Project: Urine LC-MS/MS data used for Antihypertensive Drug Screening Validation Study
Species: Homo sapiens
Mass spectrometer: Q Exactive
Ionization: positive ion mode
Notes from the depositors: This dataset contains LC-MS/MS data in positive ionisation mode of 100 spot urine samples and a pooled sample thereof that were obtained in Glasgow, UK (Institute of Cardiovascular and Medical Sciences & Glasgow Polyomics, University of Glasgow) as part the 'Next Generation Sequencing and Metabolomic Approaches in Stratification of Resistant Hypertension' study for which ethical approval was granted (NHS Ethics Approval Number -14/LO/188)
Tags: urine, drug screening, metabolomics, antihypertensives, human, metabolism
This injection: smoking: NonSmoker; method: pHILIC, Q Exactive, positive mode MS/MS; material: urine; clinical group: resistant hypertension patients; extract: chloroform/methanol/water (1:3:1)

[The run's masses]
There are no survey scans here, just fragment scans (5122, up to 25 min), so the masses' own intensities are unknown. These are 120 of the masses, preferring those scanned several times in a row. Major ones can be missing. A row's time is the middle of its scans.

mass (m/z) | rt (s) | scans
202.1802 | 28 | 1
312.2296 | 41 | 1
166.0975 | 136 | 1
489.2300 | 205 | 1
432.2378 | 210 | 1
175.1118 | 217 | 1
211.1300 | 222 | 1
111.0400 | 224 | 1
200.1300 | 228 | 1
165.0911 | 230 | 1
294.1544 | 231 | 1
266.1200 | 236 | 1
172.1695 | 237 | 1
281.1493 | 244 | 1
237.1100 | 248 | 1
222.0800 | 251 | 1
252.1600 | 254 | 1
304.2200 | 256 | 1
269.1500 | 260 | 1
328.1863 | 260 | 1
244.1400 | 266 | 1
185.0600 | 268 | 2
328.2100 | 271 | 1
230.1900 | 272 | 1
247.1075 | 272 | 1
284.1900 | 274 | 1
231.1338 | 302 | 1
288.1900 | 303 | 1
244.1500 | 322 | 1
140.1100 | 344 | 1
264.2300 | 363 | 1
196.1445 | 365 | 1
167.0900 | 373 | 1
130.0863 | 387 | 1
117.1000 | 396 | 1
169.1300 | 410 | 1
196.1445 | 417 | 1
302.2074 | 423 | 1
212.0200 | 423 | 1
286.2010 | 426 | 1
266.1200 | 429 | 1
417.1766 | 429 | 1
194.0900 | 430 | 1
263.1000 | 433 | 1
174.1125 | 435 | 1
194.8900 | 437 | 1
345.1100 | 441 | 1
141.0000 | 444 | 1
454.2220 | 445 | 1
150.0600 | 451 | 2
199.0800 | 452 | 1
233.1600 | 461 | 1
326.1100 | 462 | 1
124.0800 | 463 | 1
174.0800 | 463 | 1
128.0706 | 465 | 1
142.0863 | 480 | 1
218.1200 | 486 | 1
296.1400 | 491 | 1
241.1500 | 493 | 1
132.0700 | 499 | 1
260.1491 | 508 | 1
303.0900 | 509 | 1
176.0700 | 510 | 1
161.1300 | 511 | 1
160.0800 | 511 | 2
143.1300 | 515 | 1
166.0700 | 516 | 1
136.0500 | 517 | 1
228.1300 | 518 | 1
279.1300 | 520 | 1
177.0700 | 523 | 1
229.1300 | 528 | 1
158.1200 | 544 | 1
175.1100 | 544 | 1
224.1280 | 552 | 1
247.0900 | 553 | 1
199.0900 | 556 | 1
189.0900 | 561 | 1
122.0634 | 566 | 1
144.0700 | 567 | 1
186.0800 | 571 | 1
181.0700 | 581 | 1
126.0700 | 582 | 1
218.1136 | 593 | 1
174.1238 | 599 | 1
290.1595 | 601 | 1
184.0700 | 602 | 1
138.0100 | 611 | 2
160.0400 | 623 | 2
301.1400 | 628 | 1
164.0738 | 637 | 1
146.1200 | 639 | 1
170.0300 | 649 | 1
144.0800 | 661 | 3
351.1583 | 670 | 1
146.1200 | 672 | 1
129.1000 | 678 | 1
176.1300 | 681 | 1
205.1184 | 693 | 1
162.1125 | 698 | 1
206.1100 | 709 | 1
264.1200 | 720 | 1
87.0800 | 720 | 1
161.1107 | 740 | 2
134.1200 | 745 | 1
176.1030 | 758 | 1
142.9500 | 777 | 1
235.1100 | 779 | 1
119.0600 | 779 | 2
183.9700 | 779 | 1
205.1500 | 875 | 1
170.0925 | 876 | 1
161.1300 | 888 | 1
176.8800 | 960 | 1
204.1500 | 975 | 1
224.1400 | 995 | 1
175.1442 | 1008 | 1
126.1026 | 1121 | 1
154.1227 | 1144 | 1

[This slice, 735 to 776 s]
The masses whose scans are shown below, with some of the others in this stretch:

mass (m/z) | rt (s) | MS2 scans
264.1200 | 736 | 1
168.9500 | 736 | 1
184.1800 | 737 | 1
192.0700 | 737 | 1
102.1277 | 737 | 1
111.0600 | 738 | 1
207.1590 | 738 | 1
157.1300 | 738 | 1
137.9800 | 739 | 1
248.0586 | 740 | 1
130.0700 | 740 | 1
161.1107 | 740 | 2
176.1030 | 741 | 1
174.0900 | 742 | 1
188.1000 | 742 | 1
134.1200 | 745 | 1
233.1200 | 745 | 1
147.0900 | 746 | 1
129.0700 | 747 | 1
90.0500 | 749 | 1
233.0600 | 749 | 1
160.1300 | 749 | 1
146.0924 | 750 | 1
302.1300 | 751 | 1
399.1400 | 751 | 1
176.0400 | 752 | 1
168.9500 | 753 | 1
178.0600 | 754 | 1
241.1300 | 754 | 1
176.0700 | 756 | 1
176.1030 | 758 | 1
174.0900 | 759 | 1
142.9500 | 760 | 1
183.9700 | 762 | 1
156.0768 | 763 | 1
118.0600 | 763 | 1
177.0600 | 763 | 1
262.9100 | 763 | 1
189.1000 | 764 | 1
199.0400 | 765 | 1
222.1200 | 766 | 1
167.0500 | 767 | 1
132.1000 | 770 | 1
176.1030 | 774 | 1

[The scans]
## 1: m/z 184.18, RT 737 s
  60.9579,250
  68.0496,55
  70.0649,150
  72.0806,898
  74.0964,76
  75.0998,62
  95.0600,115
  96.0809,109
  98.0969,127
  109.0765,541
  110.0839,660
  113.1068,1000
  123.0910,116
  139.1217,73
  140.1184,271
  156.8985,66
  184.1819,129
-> Small ions: 140.1184 C7H14N3+, 113.1068 C6H13N2+, 98.0969 C6H12N+, 96.0809 C6H10N+, 74.0964 C4H12N+, 72.0806 C4H10N+, 70.0649 C4H8N+, 68.0496 C4H6N+.

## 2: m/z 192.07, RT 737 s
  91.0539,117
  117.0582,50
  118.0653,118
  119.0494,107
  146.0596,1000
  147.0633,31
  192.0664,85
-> Small ions: 118.0653 C8H8N+.

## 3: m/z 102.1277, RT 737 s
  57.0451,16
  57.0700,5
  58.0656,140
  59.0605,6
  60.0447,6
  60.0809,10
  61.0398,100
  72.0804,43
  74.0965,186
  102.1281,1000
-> Small ions: 74.0965 C4H12N+, 72.0804 C4H10N+, 60.0809 C3H10N+, 58.0656 C3H8N+.

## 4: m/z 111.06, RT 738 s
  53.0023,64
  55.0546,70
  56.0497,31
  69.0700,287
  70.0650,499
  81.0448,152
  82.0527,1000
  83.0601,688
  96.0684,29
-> No confident match or formula.

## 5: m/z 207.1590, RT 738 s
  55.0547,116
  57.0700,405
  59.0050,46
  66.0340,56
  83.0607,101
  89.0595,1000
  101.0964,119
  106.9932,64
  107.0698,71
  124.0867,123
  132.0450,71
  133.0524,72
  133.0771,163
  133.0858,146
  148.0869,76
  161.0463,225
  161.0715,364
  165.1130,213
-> Small ions: 148.0869 C8H10N3+, 133.0858 C6H13O3+, 124.0867 C6H10N3+, 107.0698 C4H11O3+, 101.0964 C6H13O+, 89.0595 C4H9O2+, 83.0607 C4H7N2+, 66.0340 C4H4N+, 57.0700 C4H9+.

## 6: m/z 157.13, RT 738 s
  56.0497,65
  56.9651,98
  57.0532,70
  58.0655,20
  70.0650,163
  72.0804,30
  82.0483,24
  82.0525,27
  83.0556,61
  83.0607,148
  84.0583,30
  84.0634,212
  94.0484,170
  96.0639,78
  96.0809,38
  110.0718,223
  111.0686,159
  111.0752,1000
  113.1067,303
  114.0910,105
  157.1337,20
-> Not annotated.

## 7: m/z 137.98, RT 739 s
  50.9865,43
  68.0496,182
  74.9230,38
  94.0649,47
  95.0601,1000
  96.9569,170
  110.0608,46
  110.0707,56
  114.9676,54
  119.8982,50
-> Unknown.

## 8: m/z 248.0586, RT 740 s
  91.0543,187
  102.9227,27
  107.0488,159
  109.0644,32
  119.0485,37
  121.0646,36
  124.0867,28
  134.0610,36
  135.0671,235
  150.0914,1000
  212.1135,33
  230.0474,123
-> C9H13NO5S, seen as [M+H]+. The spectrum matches Phenylephrine 3-O-sulfate, CNCC(O)c1cccc(OS(=O)(=O)O)c1 (MSI level 2).
Peak formulas, by exact mass: m/z 150.0914 C9H12NO+ (loss of H2O4S); m/z 135.0671 C8H9NO+•; m/z 121.0646 C8H9O+; m/z 119.0485 C8H7O+; m/z 109.0644 C7H9O+; m/z 107.0488 C7H7O+; m/z 91.0543 C7H7+ benzyl/tropylium

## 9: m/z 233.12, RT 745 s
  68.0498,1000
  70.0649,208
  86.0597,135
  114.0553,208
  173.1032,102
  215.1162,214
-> Unassigned.

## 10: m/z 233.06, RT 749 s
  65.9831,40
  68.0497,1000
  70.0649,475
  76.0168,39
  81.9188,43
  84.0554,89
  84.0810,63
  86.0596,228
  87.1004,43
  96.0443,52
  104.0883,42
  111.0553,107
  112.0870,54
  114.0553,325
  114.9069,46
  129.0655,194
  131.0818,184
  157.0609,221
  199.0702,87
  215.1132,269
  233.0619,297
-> Small ions: 157.0609 C6H9N2O3+, 131.0818 C5H11N2O2+, 129.0655 C5H9N2O2+, 114.0553 C5H8NO2+, 111.0553 C5H7N2O+, 96.0443 C5H6NO+, 86.0596 C4H8NO+, 84.0810 C5H10N+, 70.0649 C4H8N+, 68.0497 C4H6N+.

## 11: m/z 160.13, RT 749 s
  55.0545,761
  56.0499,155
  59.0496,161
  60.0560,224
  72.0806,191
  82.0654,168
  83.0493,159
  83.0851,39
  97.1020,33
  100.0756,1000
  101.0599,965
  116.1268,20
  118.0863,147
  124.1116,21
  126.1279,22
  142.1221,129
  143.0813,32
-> Small ions: 100.0756 C5H10NO+.

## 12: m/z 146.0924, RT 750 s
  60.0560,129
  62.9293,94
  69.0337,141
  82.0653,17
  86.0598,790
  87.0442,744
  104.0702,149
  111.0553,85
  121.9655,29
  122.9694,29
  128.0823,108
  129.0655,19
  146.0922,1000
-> 4-guanidinobutanoic acid, C5H11N3O2, [M+H]+, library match (level 2). SMILES N=C(N)NCCCC(=O)O.
Peak formulas, by exact mass: m/z 146.0922 C5H12N3O2+ precursor; m/z 129.0655 C5H9N2O2+ (loss of NH3); m/z 128.0823 C5H10N3O+ (loss of H2O); m/z 111.0553 C5H7N2O+ (loss of H2O + NH3); m/z 104.0702 C4H10NO2+ (loss of CH2N2); m/z 87.0442 C4H7O2+ (loss of CH5N3); m/z 86.0598 C4H8NO+ (loss of CH4N2O); m/z 69.0337 C4H5O+ (loss of CH7N3O)

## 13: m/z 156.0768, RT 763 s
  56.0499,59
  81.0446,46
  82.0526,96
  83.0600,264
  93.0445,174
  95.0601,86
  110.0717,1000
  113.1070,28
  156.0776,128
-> Neutral formula C6H9N3O2 ([M+H]+); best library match histidine, SMILES NC(Cc1c[nH]cn1)C(=O)O.
Peak formulas, by exact mass: m/z 156.0776 C6H10N3O2+ precursor; m/z 110.0717 C5H8N3+ histidine immonium; m/z 95.0601 C5H7N2+ (loss of CH3NO2); m/z 93.0445 C5H5N2+ (loss of CH5NO2); m/z 83.0600 C4H7N2+ (loss of C2H3NO2); m/z 81.0446 C4H5N2+ (loss of C2H5NO2); m/z 56.0499 C3H6N+

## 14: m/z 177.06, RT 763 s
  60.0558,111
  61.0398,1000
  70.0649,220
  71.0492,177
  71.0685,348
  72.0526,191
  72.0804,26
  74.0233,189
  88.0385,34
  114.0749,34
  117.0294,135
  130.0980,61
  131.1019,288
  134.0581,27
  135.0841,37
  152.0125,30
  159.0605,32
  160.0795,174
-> Small ions: 74.0233 C2H4NO2+, 71.0492 C4H7O+.

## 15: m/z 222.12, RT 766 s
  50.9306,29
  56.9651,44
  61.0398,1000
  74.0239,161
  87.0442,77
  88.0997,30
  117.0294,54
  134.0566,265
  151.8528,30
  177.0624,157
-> Small ions: 87.0442 C4H7O2+, 74.0239 C2H4NO2+.

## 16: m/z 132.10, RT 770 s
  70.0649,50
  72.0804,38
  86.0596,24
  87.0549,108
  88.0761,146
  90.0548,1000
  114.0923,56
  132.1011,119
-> Small ions: 90.0548 C3H8NO2+, 88.0761 C4H10NO+, 87.0549 C3H7N2O+.

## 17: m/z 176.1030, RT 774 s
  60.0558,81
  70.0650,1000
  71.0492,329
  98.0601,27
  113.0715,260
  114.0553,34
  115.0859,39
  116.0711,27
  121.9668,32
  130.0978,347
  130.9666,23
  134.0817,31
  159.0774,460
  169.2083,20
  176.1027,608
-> Formula C6H13N3O3, ion [M+H]+. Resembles Citrulline (NC(CCCNC(N)=O)C(=O)O) but not peak for peak; possibly an isomer.
Peak formulas, by exact mass: m/z 176.1027 C6H14N3O3+ precursor; m/z 159.0774 C6H11N2O3+ (loss of NH3); m/z 116.0711 C5H10NO2+ (loss of CH4N2O); m/z 115.0859 C5H11N2O+ (loss of CH3NO2); m/z 114.0553 C5H8NO2+ (loss of CH6N2O); m/z 113.0715 C5H9N2O+ (loss of CH5NO2); m/z 70.0650 C4H8N+

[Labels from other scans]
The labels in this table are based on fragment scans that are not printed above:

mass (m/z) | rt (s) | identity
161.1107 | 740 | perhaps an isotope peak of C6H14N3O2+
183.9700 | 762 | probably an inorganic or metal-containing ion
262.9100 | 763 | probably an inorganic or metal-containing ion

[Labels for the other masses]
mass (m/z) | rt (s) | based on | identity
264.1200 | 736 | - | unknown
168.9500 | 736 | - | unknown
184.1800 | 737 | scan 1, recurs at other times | unknown (perhaps background, or a peak's tail)
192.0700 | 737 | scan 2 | unknown
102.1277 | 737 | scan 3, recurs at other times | unknown (perhaps background, or a peak's tail)
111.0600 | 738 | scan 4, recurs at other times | unknown (perhaps background, or a peak's tail)
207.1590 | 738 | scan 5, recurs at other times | unknown (perhaps background, or a peak's tail)
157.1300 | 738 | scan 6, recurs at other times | unknown (perhaps background, or a peak's tail)
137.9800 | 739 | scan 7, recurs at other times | unknown (perhaps background, or a peak's tail)
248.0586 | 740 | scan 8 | putatively Phenylephrine 3-O-sulfate, C9H13NO5S [M+H]+
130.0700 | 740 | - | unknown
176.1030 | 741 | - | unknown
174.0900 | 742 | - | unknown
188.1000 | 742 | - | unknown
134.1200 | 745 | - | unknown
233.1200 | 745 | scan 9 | unknown
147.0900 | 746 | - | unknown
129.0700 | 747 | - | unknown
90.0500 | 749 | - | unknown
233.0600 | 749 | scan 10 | unknown
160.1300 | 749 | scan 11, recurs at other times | unknown (perhaps background, or a peak's tail)
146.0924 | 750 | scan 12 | putatively 4-guanidinobutanoic acid, C5H11N3O2 [M+H]+
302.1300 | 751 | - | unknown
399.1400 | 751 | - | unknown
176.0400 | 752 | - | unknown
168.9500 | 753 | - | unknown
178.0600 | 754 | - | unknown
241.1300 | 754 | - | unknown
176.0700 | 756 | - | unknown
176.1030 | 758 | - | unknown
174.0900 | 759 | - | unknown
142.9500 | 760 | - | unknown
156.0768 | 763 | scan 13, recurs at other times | putatively histidine, C6H9N3O2 [M+H]+ (perhaps background, or a peak's tail)
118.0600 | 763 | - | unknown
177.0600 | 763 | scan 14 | unknown
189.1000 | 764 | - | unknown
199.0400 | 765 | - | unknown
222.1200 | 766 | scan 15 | unknown
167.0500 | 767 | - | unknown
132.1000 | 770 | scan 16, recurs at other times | unknown (perhaps background, or a peak's tail)
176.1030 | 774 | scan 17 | tentatively Citrulline or an isomer, C6H13N3O3 [M+H]+